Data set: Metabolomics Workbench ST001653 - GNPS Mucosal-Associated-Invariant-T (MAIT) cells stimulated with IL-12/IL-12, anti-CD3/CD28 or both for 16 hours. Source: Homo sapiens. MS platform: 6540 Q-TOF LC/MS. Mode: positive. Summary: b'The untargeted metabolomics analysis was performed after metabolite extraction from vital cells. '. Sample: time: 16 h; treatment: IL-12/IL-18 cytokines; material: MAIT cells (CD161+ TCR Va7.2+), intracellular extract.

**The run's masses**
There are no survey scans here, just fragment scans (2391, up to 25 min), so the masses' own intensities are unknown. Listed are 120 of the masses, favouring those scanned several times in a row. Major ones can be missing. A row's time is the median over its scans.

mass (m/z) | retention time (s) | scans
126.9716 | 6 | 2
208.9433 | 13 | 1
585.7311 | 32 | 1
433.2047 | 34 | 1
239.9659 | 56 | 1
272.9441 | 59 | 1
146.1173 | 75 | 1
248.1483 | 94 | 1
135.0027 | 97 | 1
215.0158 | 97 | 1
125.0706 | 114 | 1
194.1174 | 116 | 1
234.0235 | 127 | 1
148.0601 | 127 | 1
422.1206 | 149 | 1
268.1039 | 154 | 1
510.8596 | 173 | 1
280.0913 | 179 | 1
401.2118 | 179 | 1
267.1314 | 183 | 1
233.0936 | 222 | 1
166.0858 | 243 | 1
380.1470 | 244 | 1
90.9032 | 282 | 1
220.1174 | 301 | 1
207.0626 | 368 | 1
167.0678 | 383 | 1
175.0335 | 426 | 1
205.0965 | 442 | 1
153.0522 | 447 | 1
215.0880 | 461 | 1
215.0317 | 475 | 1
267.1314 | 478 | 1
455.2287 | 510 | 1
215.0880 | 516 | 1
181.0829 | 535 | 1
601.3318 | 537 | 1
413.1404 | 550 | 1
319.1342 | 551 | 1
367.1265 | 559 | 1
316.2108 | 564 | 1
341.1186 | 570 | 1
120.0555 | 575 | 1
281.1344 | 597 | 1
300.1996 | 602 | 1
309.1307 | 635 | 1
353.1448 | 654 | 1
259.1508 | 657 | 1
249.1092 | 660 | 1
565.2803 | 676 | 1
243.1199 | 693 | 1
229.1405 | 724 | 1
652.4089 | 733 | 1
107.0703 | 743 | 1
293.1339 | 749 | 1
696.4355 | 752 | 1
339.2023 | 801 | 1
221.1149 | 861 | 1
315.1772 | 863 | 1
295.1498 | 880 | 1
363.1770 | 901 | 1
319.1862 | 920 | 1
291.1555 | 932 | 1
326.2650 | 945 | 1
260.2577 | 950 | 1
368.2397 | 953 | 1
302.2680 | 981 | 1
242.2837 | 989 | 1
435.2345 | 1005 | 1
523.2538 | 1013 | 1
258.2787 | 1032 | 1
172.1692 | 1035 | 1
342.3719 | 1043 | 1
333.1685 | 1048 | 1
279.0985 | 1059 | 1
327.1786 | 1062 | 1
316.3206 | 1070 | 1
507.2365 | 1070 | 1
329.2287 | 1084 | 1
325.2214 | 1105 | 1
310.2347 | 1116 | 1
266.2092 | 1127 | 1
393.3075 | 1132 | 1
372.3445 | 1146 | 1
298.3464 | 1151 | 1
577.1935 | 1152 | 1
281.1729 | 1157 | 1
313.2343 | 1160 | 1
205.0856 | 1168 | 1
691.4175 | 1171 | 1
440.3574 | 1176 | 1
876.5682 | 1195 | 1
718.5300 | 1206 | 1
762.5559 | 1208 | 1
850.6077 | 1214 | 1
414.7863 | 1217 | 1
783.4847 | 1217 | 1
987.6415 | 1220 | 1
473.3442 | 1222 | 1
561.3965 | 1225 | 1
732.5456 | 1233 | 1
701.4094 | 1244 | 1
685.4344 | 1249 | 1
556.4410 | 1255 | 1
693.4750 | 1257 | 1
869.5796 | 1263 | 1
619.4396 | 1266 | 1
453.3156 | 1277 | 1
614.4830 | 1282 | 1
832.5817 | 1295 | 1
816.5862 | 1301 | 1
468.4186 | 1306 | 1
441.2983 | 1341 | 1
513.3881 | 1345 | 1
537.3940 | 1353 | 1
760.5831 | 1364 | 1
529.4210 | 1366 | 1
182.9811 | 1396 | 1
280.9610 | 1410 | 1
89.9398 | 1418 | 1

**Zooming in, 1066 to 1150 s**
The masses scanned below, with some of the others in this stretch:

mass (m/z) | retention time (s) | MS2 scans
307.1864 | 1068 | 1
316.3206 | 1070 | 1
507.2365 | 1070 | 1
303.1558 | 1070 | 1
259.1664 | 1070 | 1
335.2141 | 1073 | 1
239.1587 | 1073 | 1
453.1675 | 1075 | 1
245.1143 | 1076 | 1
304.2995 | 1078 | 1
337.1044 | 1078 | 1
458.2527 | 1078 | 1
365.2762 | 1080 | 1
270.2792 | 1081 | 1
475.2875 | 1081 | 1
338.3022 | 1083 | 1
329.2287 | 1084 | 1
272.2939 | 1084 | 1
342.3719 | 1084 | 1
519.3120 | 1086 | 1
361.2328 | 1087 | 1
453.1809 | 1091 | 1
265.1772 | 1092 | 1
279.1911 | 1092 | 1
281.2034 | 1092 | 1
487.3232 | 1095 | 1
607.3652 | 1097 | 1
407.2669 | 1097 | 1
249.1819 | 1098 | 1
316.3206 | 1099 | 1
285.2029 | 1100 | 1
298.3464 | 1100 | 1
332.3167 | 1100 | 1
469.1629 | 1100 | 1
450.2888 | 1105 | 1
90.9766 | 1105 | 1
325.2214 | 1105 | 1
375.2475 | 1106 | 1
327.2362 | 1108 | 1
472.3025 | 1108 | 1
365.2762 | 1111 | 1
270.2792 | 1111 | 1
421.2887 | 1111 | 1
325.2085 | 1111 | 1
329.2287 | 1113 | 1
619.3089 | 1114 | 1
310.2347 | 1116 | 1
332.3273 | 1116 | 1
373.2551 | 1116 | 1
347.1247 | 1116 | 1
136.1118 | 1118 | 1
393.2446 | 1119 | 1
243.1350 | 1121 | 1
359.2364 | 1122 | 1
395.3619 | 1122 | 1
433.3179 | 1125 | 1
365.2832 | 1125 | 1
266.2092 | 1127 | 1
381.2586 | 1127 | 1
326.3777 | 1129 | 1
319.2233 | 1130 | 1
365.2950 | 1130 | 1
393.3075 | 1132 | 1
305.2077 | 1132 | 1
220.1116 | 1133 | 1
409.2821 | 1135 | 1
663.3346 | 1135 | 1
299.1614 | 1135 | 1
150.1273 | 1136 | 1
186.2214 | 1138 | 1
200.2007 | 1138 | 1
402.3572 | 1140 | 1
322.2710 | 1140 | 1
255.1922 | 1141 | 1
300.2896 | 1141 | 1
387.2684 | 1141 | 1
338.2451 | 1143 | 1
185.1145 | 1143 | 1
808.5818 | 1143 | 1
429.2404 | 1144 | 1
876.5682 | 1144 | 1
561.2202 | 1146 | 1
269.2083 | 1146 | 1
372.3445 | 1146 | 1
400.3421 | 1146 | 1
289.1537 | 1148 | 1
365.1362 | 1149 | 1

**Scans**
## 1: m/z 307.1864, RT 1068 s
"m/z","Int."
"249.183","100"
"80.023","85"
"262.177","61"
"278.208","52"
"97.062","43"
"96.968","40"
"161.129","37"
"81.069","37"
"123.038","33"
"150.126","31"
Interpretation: Precursor loses C6H10O4 to 161.129. By mass alone: 81.069 C6H9+. No formula scored well. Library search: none.

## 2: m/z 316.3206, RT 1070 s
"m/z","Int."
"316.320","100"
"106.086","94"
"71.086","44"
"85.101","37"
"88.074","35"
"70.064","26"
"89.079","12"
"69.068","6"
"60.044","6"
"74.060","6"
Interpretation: Assigned ions: 85.101 C6H13+, 71.086 C5H11+. Composition C19H42NO2+; not identified further.

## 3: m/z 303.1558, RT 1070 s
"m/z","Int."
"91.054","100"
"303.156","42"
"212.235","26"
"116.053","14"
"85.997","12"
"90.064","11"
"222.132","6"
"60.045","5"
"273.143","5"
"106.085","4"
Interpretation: Best ion formula, uncertain: C16H24NaO4+. A better scan would help confirm this.

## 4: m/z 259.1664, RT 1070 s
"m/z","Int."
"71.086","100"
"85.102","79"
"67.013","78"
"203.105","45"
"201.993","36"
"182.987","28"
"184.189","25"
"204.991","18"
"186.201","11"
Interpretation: By mass alone: 85.102 C6H13+, 71.086 C5H11+. No formula scored well. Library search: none.

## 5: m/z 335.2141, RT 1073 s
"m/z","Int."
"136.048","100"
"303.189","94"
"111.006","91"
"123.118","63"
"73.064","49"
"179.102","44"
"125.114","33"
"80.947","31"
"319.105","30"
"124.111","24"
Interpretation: Precursor loses CH4O to 303.189. No formula scored well. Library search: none.

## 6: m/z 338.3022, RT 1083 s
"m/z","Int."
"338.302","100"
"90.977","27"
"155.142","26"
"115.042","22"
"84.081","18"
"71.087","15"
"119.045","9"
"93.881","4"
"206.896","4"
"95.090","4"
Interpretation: Best ion formula, uncertain: C19H41NNaO2+. Another ion of the same compound would help confirm this.

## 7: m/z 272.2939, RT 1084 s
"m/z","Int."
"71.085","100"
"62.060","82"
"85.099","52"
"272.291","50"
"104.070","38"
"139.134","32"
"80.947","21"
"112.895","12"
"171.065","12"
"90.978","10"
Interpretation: Best ion formula, uncertain: C17H38NO+. A better scan would help confirm this.

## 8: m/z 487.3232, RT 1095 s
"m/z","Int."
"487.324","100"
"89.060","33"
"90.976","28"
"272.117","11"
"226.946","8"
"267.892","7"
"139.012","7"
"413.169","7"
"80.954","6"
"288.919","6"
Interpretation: By mass alone: 89.060 C4H9O2+. Commonly read as 89.060 (polyethylene glycol unit), though other structures fit. No formula scored well. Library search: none.

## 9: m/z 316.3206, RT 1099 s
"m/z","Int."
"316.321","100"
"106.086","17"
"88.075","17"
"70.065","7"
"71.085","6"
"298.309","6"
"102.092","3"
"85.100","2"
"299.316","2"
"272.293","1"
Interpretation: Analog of 2,2'-(Tetradecylimino)diethanol (CCCCCCCCCCCCCCN(CCO)CCO); mass difference +14.0157, +CH2. (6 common, 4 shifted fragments) That gives C19H41NO2 ([M+H]+). Likely change: one more CH2 (methylated form or homolog). Treat the relationship as a lead only.

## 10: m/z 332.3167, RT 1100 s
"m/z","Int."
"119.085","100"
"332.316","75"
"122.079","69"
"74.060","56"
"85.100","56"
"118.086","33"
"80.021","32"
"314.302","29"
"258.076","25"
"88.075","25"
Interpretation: Best ion formula, uncertain: C19H42NO3+. A better scan would help confirm this.

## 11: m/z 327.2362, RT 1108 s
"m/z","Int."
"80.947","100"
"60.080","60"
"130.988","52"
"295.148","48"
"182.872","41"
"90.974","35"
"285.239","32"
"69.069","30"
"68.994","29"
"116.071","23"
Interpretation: By mass alone: 116.071 C5H10NO2+, 69.069 C5H9+, 60.080 C3H10N+. No formula scored well. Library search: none.

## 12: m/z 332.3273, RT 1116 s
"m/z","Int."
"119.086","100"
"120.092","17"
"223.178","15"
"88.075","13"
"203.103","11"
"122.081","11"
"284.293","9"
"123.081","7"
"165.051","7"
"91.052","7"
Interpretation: By mass alone: 123.081 C8H11O+, 122.081 C4H12NO3+, 119.086 C9H11+, 88.075 C4H10NO+. No formula scored well. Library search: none.

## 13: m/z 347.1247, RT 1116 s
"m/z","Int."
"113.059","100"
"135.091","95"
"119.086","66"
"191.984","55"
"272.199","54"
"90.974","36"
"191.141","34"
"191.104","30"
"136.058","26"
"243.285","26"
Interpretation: By mass alone: 135.091 C8H11N2+, 119.086 C9H11+. No formula scored well. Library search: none.

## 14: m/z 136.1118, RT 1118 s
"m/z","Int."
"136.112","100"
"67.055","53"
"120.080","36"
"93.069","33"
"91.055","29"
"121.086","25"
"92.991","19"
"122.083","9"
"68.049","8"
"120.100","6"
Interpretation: Composition C9H14N+; not identified further.

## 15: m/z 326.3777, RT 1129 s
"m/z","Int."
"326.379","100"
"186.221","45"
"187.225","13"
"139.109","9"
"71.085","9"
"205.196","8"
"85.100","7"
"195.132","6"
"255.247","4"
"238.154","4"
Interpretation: Fragments: 186.221 C12H28N+, 71.085 C5H11+. [M]+ of C22H48N; a weak lead is Didecyl-dimethylammonium, CCCCCCCCCC[N+](C)(C)CCCCCCCCCC or something close to it. Class: Organonitrogen compounds.
Candidates for C22H48N [M]+, with the chance of each:
  Didecyl-dimethylammonium, CCCCCCCCCC[N+](C)(C)CCCCCCCCCC, p=0.43
  not listed, p=0.57

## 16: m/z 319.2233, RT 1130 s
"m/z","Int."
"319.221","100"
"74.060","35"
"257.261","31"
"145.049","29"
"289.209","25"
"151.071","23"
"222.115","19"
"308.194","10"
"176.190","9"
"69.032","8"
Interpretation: By mass alone: 74.060 C3H8NO+. No formula scored well. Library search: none.

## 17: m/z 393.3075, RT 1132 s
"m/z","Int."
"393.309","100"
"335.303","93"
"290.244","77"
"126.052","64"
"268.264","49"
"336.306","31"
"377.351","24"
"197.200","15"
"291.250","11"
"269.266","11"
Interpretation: Fragment formulas: 335.303 C19H40N2NaO+, 290.244 C17H33NNaO+. [M+Na]+ of C21H42N2O3; a weak lead is Myristamidopropyl betaine, CCCCCCCCCCCCCC(=O)NCCC[N+](C)(C)CC(=O)[O-] or something close to it. Class: Carboxylic acids and derivatives.

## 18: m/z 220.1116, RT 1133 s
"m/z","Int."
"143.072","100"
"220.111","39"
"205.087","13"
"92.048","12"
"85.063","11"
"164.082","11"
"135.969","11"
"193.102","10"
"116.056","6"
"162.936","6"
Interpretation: [M+H]+ of C16H13N; a weak lead is N-Phenyl-2-naphthylamine, c1ccc(Nc2ccc3ccccc3c2)cc1 or something close to it. Class: Naphthalenes.
Candidates for C16H13N [M+H]+, with the chance of each:
  N-Phenyl-2-naphthylamine, c1ccc(Nc2ccc3ccccc3c2)cc1, p=0.43
  N-Phenyl-1-naphthylamine, c1ccc(Nc2cccc3ccccc23)cc1, p=0.20
  not listed, p=0.37

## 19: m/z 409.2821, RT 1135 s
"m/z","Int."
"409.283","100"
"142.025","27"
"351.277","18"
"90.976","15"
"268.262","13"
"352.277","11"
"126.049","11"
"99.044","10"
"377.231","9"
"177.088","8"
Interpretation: Appears at about the same time as scan 17, and together they fit one molecule, C21H42N2O3, as [M+Na]+ there and [M+K]+ here. From this scan alone: Precursor loses C2H8NO4P to 268.262. No formula scored well. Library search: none.

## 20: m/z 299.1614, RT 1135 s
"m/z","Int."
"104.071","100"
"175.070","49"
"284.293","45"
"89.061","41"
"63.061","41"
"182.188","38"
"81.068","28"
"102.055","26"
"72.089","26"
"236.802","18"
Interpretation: By mass alone: 104.071 C4H10NO2+, 102.055 C4H8NO2+. No formula scored well. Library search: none.

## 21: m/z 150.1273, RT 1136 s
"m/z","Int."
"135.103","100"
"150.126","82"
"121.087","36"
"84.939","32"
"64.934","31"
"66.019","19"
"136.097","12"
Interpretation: Best ion formula, uncertain: C10H16N+. Some main peaks are unassigned, so the spectrum may be mixed.

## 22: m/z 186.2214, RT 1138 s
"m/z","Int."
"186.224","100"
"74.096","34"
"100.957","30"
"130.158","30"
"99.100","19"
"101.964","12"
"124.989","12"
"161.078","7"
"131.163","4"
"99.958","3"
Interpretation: Precursor loses C4H8 to 130.158. By mass alone: 74.096 C4H12N+. No formula scored well. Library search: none.

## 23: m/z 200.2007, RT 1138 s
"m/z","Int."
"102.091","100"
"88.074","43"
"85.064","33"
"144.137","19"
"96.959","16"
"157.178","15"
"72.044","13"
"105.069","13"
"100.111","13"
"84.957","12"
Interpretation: Assigned ions: 102.091 C5H12NO+, 85.064 C5H9O+, 72.044 C3H6NO+. Ion C12H26NO+, likely [M+H]+ of C12H25NO; structure open.
Candidates for C12H25NO [M+H]+, with the chance of each:
  2,2,6,6-tetramethyl-1-propylpiperidin-4-ol, CCCN1C(C)(C)CC(O)CC1(C)C, p=0.17
  Dodecanamide, CCCCCCCCCCCC(N)=O, p=0.05
  not listed, p=0.78

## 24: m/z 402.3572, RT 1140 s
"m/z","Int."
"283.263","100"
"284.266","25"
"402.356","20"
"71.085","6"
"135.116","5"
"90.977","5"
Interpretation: [M]+ of C23H48NO4; a weak lead is 2-hexadecanoyloxyethyl-bis(2-hydroxyethyl)-methylazanium, CCCCCCCCCCCCCCCC(=O)OCC[N+](C)(CCO)CCO or something close to it. A better scan would help confirm this.

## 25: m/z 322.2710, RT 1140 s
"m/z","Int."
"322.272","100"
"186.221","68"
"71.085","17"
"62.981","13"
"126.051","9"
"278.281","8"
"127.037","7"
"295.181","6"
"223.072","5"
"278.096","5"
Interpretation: Precursor loses CO2 to 278.281. Best ion formula, uncertain: C18H37NNaO2+. Another ion of the same compound would help confirm this.

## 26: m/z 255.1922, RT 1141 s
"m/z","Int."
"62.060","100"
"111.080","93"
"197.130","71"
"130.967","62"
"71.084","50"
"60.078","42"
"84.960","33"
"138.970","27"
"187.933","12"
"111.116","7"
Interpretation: By mass alone: 62.060 C2H8NO+. No formula scored well. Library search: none.

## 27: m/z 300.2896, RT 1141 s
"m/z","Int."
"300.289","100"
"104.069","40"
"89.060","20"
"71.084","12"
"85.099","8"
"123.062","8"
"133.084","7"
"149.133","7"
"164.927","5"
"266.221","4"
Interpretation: Best ion formula, uncertain: C18H38NO2+.

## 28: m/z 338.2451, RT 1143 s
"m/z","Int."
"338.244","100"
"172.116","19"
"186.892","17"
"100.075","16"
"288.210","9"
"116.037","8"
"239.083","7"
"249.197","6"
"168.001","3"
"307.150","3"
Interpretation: Best ion formula, uncertain: C18H37KNO2+. Another ion of the same compound would help confirm this.

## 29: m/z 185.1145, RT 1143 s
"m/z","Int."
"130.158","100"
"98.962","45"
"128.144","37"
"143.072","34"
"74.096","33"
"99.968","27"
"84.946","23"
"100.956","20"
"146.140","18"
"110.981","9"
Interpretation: By mass alone: 74.096 C4H12N+. No formula scored well. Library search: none.

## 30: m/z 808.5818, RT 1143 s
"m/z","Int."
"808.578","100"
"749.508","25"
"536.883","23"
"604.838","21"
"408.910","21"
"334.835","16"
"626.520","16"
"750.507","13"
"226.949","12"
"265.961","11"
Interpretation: Precursor loses C3H9N to 749.508. Fragment formulas: 750.507 C40H74NNaO8P+, 749.508 C41H75NaO8P+. Best ion formula, uncertain: C44H84NNaO8P+.

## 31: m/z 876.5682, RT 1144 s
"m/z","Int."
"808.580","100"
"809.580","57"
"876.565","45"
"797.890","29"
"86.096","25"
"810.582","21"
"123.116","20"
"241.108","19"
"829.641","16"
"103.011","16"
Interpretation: By mass alone: 123.116 C9H15+, 86.096 C5H12N+. Commonly read as 86.096 (leucine or isoleucine immonium), though other structures fit. No formula scored well. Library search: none.

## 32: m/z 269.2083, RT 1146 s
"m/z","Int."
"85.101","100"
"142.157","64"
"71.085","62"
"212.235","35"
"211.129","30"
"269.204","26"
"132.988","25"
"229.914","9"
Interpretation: By mass alone: 85.101 C6H13+, 71.085 C5H11+. No formula scored well. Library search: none.

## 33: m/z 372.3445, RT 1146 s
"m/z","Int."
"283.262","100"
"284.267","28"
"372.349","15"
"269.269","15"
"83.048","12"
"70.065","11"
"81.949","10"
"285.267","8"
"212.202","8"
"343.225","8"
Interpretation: [M]+ of C22H46NO3; a weak lead is 2-hexadecanoyloxyethyl-(2-hydroxyethyl)-dimethylazanium, CCCCCCCCCCCCCCCC(=O)OCC[N+](C)(C)CCO or something close to it. A better scan would help confirm this.

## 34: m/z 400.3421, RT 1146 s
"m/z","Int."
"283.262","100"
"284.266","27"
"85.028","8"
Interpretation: Best ion formula, uncertain: C23H46NO4+. A better scan would help confirm this.

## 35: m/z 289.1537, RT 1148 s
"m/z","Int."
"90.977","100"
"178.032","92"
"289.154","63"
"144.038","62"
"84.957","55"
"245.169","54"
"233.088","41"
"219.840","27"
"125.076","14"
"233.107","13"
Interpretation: Best ion formula, uncertain: C12H27NaO4P+. A better scan would help confirm this. Some main peaks are unassigned, so the spectrum may be mixed.

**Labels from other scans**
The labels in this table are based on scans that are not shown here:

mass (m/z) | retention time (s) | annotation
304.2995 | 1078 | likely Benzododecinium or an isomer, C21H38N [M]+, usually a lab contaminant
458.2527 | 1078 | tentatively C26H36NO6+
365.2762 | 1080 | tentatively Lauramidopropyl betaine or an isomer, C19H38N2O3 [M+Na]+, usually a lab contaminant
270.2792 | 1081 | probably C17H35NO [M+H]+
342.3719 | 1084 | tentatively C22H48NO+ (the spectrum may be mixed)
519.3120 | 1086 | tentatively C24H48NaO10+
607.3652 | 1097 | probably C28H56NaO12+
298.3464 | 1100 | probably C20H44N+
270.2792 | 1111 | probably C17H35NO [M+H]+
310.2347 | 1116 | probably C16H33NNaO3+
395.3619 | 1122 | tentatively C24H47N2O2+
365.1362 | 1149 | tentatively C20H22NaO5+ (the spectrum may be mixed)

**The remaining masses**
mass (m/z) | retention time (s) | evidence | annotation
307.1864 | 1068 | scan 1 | unknown
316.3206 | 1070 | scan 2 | C19H42NO2+
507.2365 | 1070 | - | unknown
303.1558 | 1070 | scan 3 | tentatively C16H24NaO4+
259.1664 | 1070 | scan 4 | unknown
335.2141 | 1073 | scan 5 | unknown
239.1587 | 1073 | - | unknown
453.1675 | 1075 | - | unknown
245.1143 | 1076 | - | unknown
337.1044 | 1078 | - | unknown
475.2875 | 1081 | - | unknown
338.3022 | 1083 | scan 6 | tentatively C19H41NNaO2+
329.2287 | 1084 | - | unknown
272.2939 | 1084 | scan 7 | tentatively C17H38NO+
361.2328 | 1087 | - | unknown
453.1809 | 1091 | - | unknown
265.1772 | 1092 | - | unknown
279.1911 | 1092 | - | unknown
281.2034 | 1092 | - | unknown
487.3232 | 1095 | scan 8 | unknown
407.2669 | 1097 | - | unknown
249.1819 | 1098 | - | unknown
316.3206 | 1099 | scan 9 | probably C19H41NO2 [M+H]+
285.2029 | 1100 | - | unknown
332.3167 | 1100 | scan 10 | tentatively C19H42NO3+
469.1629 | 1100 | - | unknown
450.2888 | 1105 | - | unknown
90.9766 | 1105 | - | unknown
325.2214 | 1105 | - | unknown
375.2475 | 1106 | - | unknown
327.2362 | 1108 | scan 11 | unknown
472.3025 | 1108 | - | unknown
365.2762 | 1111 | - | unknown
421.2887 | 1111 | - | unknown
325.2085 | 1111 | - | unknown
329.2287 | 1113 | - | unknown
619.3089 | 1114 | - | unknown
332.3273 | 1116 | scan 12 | unknown
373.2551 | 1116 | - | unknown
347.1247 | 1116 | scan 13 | unknown
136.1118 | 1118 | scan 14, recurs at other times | C9H14N+ (perhaps background, or a peak's tail)
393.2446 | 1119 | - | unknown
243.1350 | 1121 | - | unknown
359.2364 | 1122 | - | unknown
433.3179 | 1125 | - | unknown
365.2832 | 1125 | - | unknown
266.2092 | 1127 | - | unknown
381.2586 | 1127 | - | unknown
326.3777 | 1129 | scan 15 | tentatively Didecyl-dimethylammonium or an isomer, C22H48N [M]+, usually a lab contaminant
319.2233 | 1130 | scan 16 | unknown
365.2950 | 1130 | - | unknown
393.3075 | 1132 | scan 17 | tentatively Myristamidopropyl betaine or an isomer, C21H42N2O3 [M+Na]+, usually a lab contaminant
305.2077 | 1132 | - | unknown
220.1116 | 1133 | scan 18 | tentatively N-Phenyl-2-naphthylamine or an isomer, C16H13N [M+H]+, usually a lab contaminant
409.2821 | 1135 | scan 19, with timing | probably [M+K]+ of the molecule that gives 393.3075 (tentatively Myristamidopropyl betaine or an isomer), usually a lab contaminant
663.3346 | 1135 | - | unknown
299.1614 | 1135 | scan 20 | unknown
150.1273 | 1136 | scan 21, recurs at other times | tentatively C10H16N+ (the spectrum may be mixed) (perhaps background, or a peak's tail)
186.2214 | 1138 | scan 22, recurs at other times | unknown (perhaps background, or a peak's tail)
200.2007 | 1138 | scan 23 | probably C12H25NO [M+H]+
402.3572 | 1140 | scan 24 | tentatively 2-hexadecanoyloxyethyl-bis(2-hydroxyethyl)-methylazanium or an isomer, C23H48NO4 [M]+, usually a lab contaminant
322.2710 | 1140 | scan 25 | tentatively C18H37NNaO2+
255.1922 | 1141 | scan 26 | unknown
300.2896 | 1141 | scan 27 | tentatively C18H38NO2+
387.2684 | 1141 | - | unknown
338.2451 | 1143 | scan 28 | tentatively C18H37KNO2+
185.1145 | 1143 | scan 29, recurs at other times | unknown (perhaps background, or a peak's tail)
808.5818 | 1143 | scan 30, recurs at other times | tentatively C44H84NNaO8P+ (perhaps background, or a peak's tail)
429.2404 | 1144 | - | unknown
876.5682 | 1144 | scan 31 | unknown
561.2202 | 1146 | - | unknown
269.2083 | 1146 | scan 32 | unknown
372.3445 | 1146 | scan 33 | tentatively 2-hexadecanoyloxyethyl-(2-hydroxyethyl)-dimethylazanium or an isomer, C22H46NO3 [M]+
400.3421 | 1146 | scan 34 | tentatively C23H46NO4+
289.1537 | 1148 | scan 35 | tentatively C12H27NaO4P+ (the spectrum may be mixed)

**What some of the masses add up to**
- At 1132 s, 2 masses probably come from one molecule, tentatively Myristamidopropyl betaine or an isomer (C21H42N2O3), usually a lab contaminant: 393.3075 [M+Na]+ and 409.2821 [M+K]+.